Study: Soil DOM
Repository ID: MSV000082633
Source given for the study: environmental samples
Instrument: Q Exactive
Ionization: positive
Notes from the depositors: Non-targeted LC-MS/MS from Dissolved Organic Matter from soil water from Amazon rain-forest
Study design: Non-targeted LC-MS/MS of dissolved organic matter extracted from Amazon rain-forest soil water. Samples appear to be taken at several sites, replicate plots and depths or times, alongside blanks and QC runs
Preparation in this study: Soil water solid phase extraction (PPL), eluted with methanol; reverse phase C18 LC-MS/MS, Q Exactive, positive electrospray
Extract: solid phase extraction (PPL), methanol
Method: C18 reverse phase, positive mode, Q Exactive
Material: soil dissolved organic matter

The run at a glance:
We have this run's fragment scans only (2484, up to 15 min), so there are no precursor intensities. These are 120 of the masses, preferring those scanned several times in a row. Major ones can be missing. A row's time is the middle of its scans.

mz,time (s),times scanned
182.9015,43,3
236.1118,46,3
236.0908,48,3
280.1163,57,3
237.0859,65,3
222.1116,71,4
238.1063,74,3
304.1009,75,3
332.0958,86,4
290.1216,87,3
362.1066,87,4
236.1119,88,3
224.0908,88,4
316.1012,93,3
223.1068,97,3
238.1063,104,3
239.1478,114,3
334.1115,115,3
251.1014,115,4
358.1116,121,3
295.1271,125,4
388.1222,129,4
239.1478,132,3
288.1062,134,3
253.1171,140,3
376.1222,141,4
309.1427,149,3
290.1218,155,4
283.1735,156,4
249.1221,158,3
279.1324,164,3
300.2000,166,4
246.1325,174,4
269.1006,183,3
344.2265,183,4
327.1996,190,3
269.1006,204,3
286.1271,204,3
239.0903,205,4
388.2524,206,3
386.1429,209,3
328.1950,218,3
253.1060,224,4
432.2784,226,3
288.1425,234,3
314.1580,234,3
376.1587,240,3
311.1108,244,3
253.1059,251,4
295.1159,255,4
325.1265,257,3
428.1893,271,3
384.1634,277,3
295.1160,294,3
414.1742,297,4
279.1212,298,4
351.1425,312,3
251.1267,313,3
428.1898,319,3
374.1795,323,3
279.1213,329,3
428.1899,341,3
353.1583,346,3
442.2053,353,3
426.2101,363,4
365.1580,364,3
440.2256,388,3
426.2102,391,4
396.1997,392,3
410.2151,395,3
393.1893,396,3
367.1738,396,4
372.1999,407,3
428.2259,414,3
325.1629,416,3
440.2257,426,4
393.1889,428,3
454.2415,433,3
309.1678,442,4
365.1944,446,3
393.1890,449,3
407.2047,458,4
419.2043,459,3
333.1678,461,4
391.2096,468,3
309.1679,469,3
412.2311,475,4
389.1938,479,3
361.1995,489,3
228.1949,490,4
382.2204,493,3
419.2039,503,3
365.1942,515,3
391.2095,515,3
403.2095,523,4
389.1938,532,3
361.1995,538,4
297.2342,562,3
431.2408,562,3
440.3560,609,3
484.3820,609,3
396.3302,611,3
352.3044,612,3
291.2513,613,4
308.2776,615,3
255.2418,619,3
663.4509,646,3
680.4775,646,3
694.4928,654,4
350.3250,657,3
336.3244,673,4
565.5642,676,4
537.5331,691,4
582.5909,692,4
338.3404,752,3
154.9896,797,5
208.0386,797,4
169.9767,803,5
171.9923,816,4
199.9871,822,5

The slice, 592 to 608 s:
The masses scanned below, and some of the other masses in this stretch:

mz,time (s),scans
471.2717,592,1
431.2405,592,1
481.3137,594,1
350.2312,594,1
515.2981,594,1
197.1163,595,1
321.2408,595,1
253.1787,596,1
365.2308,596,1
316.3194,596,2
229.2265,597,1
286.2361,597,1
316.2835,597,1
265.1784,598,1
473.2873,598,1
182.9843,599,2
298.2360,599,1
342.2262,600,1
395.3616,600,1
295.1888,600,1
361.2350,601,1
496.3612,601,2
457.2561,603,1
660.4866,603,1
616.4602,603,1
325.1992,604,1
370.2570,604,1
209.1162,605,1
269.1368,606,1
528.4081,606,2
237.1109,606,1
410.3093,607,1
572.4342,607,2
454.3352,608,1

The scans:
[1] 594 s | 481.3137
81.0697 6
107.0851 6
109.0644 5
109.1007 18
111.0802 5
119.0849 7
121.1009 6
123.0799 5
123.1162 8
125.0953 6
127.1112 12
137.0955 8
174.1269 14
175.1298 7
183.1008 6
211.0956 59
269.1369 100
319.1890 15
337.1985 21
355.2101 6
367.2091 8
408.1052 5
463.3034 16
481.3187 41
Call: Formula only (level 4): ion C27H45O7+; adduct uncertain.
Peaks: 81.0697: C6H9+; 107.0851: C8H11+; 109.0644: C7H9O+; 109.1007: C8H13+; 111.0802: C7H11O+; 119.0849: C9H11+; 121.1009: C9H13+; 123.0799: C8H11O+; 123.1162: C9H15+; 125.0953: C8H13O+; 127.1112: C8H15O+; 137.0955: C9H13O+; 183.1008: C10H15O3+; 211.0956: C11H15O4+; 269.1369: C14H21O5+; 319.1890: C19H27O4+; 337.1985: C19H29O5+; 355.2101: C19H31O6+; 367.2091: C20H31O6+; 463.3034: C27H43O6+; 481.3187: C27H45O7+ (precursor)

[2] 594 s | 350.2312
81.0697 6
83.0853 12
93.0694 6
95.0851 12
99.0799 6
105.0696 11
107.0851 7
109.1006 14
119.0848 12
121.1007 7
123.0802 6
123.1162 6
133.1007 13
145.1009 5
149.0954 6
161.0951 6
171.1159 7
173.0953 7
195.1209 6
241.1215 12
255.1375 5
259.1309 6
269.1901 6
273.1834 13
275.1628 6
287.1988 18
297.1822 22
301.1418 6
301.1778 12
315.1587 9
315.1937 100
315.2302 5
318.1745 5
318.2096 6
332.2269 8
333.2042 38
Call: C20H32NO4+; most likely C20H28O4 as [M+NH4]+. No structure assigned. Confidence 0.94.
Peaks: 81.0697: C6H9+; 83.0853: C6H11+; 93.0694: C7H9+; 95.0851: C7H11+; 99.0799: C6H11O+; 105.0696: C8H9+; 107.0851: C8H11+; 109.1006: C8H13+; 119.0848: C9H11+; 121.1007: C9H13+; 123.0802: C8H11O+; 123.1162: C9H15+; 133.1007: C10H13+; 145.1009: C11H13+; 149.0954: C10H13O+; 161.0951: C11H13O+; 171.1159: C13H15+; 173.0953: C12H13O+; 255.1375: C17H19O2+; 273.1834: C18H25O2+; 275.1628: C17H23O3+; 287.1988: C19H27O2+; 301.1778: C19H25O3+; 315.1937: C20H27O3+; 333.2042: C20H29O4+

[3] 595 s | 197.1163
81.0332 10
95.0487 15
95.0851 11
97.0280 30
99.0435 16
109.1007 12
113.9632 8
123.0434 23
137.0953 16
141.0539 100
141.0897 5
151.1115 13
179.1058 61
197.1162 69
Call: Ion formula C11H17O3+; adduct and structure open. Confidence 1.00.
Peaks: 81.0332: C5H5O+; 95.0487: C6H7O+; 95.0851: C7H11+; 97.0280: C5H5O2+; 99.0435: C5H7O2+; 109.1007: C8H13+; 123.0434: C7H7O2+; 137.0953: C9H13O+; 141.0539: C7H9O3+; 141.0897: C8H13O2+; 151.1115: C10H15O+; 179.1058: C11H15O2+; 197.1162: C11H17O3+ (precursor)

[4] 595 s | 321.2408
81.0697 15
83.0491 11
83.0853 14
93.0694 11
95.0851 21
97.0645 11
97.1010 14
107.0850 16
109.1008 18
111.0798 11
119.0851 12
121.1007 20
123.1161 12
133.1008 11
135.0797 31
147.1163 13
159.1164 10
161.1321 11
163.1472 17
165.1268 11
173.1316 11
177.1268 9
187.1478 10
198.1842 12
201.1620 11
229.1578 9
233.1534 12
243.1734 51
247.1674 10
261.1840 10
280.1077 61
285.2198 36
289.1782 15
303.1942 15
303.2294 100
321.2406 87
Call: [M+H]+ of C20H32O3, probably CC1=CC(=O)CC2C1(C)CCC(C)C2(C)CCC(C)CC(=O)O. Confidence 0.75.
Candidates for C20H32O3 [M+H]+, with the chance of each: CC1=CC(=O)CC2C1(C)CCC(C)C2(C)CCC(C)CC(=O)O, p=0.75; 6-Oxocativic acid, CC1=CC(=O)C2C(C)(C)CCCC2(C)C1CCC(C)CC(=O)O, p=0.05; 12,15-Epoxy-13,14-dimethyloctadeca-12,14,16-trienoic acid, CC=Cc1oc(CCCCCCCCCCC(=O)O)c(C)c1C, p=0.04; other, p=0.16
Peaks: 81.0697: C6H9+; 83.0491: C5H7O+; 83.0853: C6H11+; 93.0694: C7H9+; 95.0851: C7H11+; 97.0645: C6H9O+; 97.1010: C7H13+; 107.0850: C8H11+; 109.1008: C8H13+; 111.0798: C7H11O+; 119.0851: C9H11+; 121.1007: C9H13+; 123.1161: C9H15+; 133.1008: C10H13+; 135.0797: C9H11O+; 147.1163: C11H15+; 159.1164: C12H15+; 161.1321: C12H17+; 163.1472: C12H19+; 165.1268: C11H17O+; 173.1316: C13H17+; 177.1268: C12H17O+; 187.1478: C14H19+; 201.1620: C15H21+; 233.1534: C15H21O2+; 243.1734: C17H23O+; 247.1674: C16H23O2+; 261.1840: C17H25O2+; 285.2198: C20H29O+; 321.2406: C20H33O3+ (precursor)

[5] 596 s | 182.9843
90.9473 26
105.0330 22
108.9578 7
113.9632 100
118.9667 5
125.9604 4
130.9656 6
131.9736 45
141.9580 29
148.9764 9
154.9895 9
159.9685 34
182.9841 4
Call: Reads as iron adduct ion (FeC5H7N2O2+). Confidence 0.91.

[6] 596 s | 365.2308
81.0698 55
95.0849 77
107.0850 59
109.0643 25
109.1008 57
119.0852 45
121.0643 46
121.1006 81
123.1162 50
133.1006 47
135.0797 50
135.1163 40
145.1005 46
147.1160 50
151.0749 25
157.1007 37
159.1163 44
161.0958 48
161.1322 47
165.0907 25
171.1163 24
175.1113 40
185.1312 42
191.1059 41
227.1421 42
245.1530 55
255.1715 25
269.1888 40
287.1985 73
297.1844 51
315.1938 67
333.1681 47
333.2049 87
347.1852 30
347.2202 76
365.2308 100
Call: C21H33O5+; most likely C21H32O5 as [M+H]+. No structure assigned. Confidence 0.83.
Peaks: 81.0698: C6H9+; 95.0849: C7H11+; 107.0850: C8H11+; 109.0643: C7H9O+; 109.1008: C8H13+; 119.0852: C9H11+; 121.0643: C8H9O+; 121.1006: C9H13+; 123.1162: C9H15+; 133.1006: C10H13+; 135.0797: C9H11O+; 135.1163: C10H15+; 145.1005: C11H13+; 147.1160: C11H15+; 151.0749: C9H11O2+; 157.1007: C12H13+; 159.1163: C12H15+; 161.0958: C11H13O+; 161.1322: C12H17+; 165.0907: C10H13O2+; 171.1163: C13H15+; 175.1113: C12H15O+; 185.1312: C14H17+; 191.1059: C12H15O2+; 245.1530: C16H21O2+; 269.1888: C19H25O+; 287.1985: C19H27O2+; 297.1844: C20H25O2+; 315.1938: C20H27O3+; 333.2049: C20H29O4+; 347.2202: C21H31O4+; 365.2308: C21H33O5+ (precursor)

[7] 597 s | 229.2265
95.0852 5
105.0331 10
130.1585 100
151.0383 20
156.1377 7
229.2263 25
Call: C13H29N2O+; most likely C13H28N2O as [M+H]+. No structure assigned. Confidence 0.97.
Candidates for C13H28N2O [M+H]+, with the chance of each: 1,1,3-tributylurea, CCCCNC(=O)N(CCCC)CCCC, p=0.22; other, p=0.78
Peaks: 95.0852: C7H11+; 130.1585: C8H20N+; 156.1377: C9H18NO+; 229.2263: C13H29N2O+ (precursor)

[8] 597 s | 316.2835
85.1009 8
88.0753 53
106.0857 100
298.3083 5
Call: C18H38NO3+; most likely C18H37NO3 as [M+H]+. No structure assigned. Confidence 0.86. Class: Fatty Acyls.
Candidates for C18H37NO3 [M+H]+, with the chance of each: N,N-bis(2-hydroxyethyl)tetradecanamide, CCCCCCCCCCCCCC(=O)N(CCO)CCO, p=0.45; other, p=0.55
Peaks: 85.1009: C6H13+; 88.0753: C4H10NO+; 106.0857: C4H12NO2+

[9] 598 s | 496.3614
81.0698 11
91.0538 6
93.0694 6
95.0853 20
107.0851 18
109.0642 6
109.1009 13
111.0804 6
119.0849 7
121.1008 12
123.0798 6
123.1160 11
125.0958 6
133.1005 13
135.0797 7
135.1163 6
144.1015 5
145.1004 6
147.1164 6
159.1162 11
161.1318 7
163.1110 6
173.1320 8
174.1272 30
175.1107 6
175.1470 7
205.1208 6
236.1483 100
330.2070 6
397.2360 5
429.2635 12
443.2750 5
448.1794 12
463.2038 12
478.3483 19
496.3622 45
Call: lyso-DGTS or lyso-DGTA betaine lipid; LDGTS 18:3; C28H49NO6; [M+H]+.
Peaks: 81.0698: C6H9+; 91.0538: C7H7+; 93.0694: C7H9+; 95.0853: C7H11+; 107.0851: C8H11+; 109.0642: C7H9O+; 109.1009: C8H13+; 111.0804: C7H11O+; 119.0849: C9H11+; 121.1008: C9H13+; 123.0798: C8H11O+; 123.1160: C9H15+; 125.0958: C8H13O+; 133.1005: C10H13+; 135.0797: C9H11O+; 135.1163: C10H15+; 144.1015: C7H14NO2+; 145.1004: C11H13+; 147.1164: C11H15+; 159.1162: C12H15+; 161.1318: C12H17+; 163.1110: C11H15O+; 173.1320: C13H17+; 174.1272: C12H16N+; 175.1107: C12H15O+; 175.1470: C13H19+; 205.1208: C13H17O2+; 236.1483: C10H22NO5+; 496.3622: C28H50NO6+ (precursor)

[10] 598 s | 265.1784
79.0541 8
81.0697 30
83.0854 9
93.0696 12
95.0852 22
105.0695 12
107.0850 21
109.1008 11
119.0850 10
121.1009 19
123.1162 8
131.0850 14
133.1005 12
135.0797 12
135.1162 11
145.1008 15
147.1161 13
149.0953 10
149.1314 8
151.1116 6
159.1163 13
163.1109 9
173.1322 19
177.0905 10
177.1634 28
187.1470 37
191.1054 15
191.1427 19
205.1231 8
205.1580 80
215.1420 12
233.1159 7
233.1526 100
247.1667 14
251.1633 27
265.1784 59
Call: C16H25O3+; most likely C16H24O3 as [M+H]+. No structure assigned. Confidence 0.87.
Peaks: 79.0541: C6H7+; 81.0697: C6H9+; 83.0854: C6H11+; 93.0696: C7H9+; 95.0852: C7H11+; 105.0695: C8H9+; 107.0850: C8H11+; 109.1008: C8H13+; 119.0850: C9H11+; 121.1009: C9H13+; 123.1162: C9H15+; 131.0850: C10H11+; 133.1005: C10H13+; 135.0797: C9H11O+; 135.1162: C10H15+; 145.1008: C11H13+; 147.1161: C11H15+; 149.0953: C10H13O+; 149.1314: C11H17+; 151.1116: C10H15O+; 159.1163: C12H15+; 163.1109: C11H15O+; 173.1322: C13H17+; 177.0905: C11H13O2+; 177.1634: C13H21+; 187.1470: C14H19+; 191.1054: C12H15O2+; 191.1427: C13H19O+; 205.1580: C14H21O+; 215.1420: C15H19O+; 233.1526: C15H21O2+; 251.1633: C15H23O3+; 265.1784: C16H25O3+ (precursor)

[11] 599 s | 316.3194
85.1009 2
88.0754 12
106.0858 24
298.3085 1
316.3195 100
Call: Ion formula C19H42NO2+; adduct and structure open. Confidence 1.00.
Peaks: 85.1009: C6H13+; 298.3085: C19H40NO+; 316.3195: C19H42NO2+ (precursor)

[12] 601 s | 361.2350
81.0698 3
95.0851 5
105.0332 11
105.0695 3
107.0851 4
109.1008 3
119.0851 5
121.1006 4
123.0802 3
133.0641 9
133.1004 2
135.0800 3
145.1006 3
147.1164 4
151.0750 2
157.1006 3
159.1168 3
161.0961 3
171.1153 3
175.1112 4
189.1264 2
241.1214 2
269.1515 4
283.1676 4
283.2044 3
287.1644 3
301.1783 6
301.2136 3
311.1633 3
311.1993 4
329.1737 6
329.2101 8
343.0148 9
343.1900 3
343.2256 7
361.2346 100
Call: Ion formula C22H33O4+; adduct and structure open. Confidence 1.00.
Peaks: 81.0698: C6H9+; 95.0851: C7H11+; 105.0332: C7H5O+; 105.0695: C8H9+; 107.0851: C8H11+; 109.1008: C8H13+; 119.0851: C9H11+; 121.1006: C9H13+; 123.0802: C8H11O+; 133.0641: C9H9O+; 133.1004: C10H13+; 135.0800: C9H11O+; 145.1006: C11H13+; 147.1164: C11H15+; 151.0750: C9H11O2+; 157.1006: C12H13+; 159.1168: C12H15+; 161.0961: C11H13O+; 171.1153: C13H15+; 175.1112: C12H15O+; 189.1264: C13H17O+; 283.1676: C19H23O2+; 283.2044: C20H27O+; 301.1783: C19H25O3+; 311.1993: C21H27O2+; 329.2101: C21H29O3+; 343.2256: C22H31O3+; 361.2346: C22H33O4+ (precursor)

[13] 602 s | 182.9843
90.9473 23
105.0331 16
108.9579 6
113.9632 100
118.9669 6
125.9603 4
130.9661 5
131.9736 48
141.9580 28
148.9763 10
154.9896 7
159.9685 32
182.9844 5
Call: Reads as iron adduct ion (FeC5H7N2O2+). Confidence 0.91.

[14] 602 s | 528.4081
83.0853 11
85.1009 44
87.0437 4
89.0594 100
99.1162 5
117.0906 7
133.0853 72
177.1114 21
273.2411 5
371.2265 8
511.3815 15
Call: [M+NH4]+ of C26H54O9; a weak lead is CCCCCCCCCCOCCOCCOCCOCCOCCOCCOCCOCCO or something close to it. Confidence 0.69. Class: Organooxygen compounds.
Peaks: 83.0853: C6H11+; 85.1009: C6H13+; 87.0437: C4H7O2+; 89.0594: C4H9O2+; 99.1162: C7H15+; 117.0906: C6H13O2+; 133.0853: C6H13O3+; 177.1114: C8H17O4+; 273.2411: C16H33O3+; 371.2265: C16H35O9+; 511.3815: C26H55O9+

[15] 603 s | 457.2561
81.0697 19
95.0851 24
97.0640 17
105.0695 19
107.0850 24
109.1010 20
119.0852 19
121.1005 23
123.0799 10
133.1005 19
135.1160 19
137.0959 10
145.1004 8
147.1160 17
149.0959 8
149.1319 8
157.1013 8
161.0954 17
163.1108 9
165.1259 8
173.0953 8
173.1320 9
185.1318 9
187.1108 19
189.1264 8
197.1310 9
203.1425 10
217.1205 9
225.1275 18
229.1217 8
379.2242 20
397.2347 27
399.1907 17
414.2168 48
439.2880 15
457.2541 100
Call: Tentative composition C27H37O6+. Confidence 0.84.
Peaks: 81.0697: C6H9+; 95.0851: C7H11+; 97.0640: C6H9O+; 105.0695: C8H9+; 107.0850: C8H11+; 109.1010: C8H13+; 119.0852: C9H11+; 121.1005: C9H13+; 123.0799: C8H11O+; 133.1005: C10H13+; 135.1160: C10H15+; 137.0959: C9H13O+; 145.1004: C11H13+; 147.1160: C11H15+; 149.0959: C10H13O+; 149.1319: C11H17+; 157.1013: C12H13+; 161.0954: C11H13O+; 163.1108: C11H15O+; 165.1259: C11H17O+; 173.0953: C12H13O+; 173.1320: C13H17+; 185.1318: C14H17+; 187.1108: C13H15O+; 189.1264: C13H17O+; 197.1310: C15H17+; 203.1425: C14H19O+; 217.1205: C14H17O2+; 225.1275: C16H17O+; 229.1217: C15H17O2+; 379.2242: C25H31O3+; 397.2347: C25H33O4+; 457.2541: C27H37O6+ (precursor)

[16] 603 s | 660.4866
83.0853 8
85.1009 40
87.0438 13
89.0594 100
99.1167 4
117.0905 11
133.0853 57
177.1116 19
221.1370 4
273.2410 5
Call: [M+NH4]+ of C32H66O12; a weak lead is CCCCCCCCCCOCCOCCOCCOCCOCCOCCOCCOCCOCCOCCOCCO or something close to it. Confidence 0.59. Class: Organooxygen compounds.
Peaks: 83.0853: C6H11+; 85.1009: C6H13+; 87.0438: C4H7O2+; 89.0594: C4H9O2+; 99.1167: C7H15+; 117.0905: C6H13O2+; 133.0853: C6H13O3+; 177.1116: C8H17O4+; 221.1370: C10H21O5+; 273.2410: C16H33O3+

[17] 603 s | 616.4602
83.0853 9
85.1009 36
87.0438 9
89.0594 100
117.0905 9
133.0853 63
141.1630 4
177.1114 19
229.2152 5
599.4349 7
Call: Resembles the [M+NH4]+ spectrum of Polidocanol (CCCCCCCCCCCCOCCOCCOCCOCCOCCOCCOCCOCCOCCO, m/z 600.4681); the precursor differs by +O. Formula C30H62O11, [M+NH4]+. Probably an extra oxygen (hydroxylated or oxidized form); the site is not known. The formula is firmer than the structure.
Peaks: 83.0853: C6H11+; 85.1009: C6H13+; 87.0438: C4H7O2+; 89.0594: C4H9O2+; 117.0905: C6H13O2+; 133.0853: C6H13O3+; 177.1114: C8H17O4+; 229.2152: C14H29O2+; 599.4349: C30H63O11+

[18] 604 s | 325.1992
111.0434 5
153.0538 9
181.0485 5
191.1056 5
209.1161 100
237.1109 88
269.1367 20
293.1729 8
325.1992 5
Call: C18H29O5+; most likely C18H28O5 as [M+H]+. No structure assigned. Confidence 0.84.
Peaks: 111.0434: C6H7O2+; 153.0538: C8H9O3+; 181.0485: C9H9O4+; 191.1056: C12H15O2+; 209.1161: C12H17O3+; 237.1109: C13H17O4+; 269.1367: C14H21O5+; 293.1729: C17H25O4+; 325.1992: C18H29O5+ (precursor)

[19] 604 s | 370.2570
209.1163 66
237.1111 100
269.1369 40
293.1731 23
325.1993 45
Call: Tentative composition C20H36NO5+. Confidence 0.60.
Peaks: 209.1163: C12H17O3+; 269.1369: C14H21O5+; 293.1731: C17H25O4+; 325.1993: C18H29O5+

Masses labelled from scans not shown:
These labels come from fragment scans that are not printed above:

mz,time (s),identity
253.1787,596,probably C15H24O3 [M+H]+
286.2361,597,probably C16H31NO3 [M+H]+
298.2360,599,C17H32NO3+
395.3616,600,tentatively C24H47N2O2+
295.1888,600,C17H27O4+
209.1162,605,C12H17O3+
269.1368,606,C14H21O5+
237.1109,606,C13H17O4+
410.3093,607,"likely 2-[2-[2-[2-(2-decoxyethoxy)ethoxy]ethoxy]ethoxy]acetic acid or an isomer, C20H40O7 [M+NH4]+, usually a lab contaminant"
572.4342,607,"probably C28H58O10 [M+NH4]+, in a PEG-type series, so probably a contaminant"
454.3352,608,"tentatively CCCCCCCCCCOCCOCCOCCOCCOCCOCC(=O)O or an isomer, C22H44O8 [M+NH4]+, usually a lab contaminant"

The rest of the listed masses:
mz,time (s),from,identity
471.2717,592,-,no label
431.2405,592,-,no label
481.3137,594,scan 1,C27H45O7+
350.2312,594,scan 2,probably C20H28O4 [M+NH4]+
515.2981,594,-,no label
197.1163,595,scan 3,C11H17O3+
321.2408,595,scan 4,"likely CC1=CC(=O)CC2C1(C)CCC(C)C2(C)CCC(C)CC(=O)O, C20H32O3 [M+H]+"
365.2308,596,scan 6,probably C21H32O5 [M+H]+
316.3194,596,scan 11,C19H42NO2+
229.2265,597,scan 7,probably C13H28N2O [M+H]+
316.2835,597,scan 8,probably C18H37NO3 [M+H]+
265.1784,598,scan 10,probably C16H24O3 [M+H]+
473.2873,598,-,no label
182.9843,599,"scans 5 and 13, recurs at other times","probably an iron adduct ion (perhaps background, or a peak's tail)"
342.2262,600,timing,probably [M+NH4]+ of the molecule that gives 325.1992 (C18H28O5)
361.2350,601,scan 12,C22H33O4+
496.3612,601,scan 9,"LDGTS 18:3, C28H49NO6 [M+H]+"
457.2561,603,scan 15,tentatively C27H37O6+
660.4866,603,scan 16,"tentatively CCCCCCCCCCOCCOCCOCCOCCOCCOCCOCCOCCOCCOCCOCCO or an isomer, C32H66O12 [M+NH4]+, usually a lab contaminant"
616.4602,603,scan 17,"probably C30H62O11 [M+NH4]+, in a PEG-type series, so probably a contaminant"
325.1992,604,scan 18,probably C18H28O5 [M+H]+
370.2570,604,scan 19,tentatively C20H36NO5+
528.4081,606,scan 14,"tentatively CCCCCCCCCCOCCOCCOCCOCCOCCOCCOCCOCCO or an isomer, C26H54O9 [M+NH4]+, usually a lab contaminant"

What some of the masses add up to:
- At 604 s, 2 masses probably come from one molecule, C18H28O5: 325.1992 [M+H]+ and 342.2262 [M+NH4]+.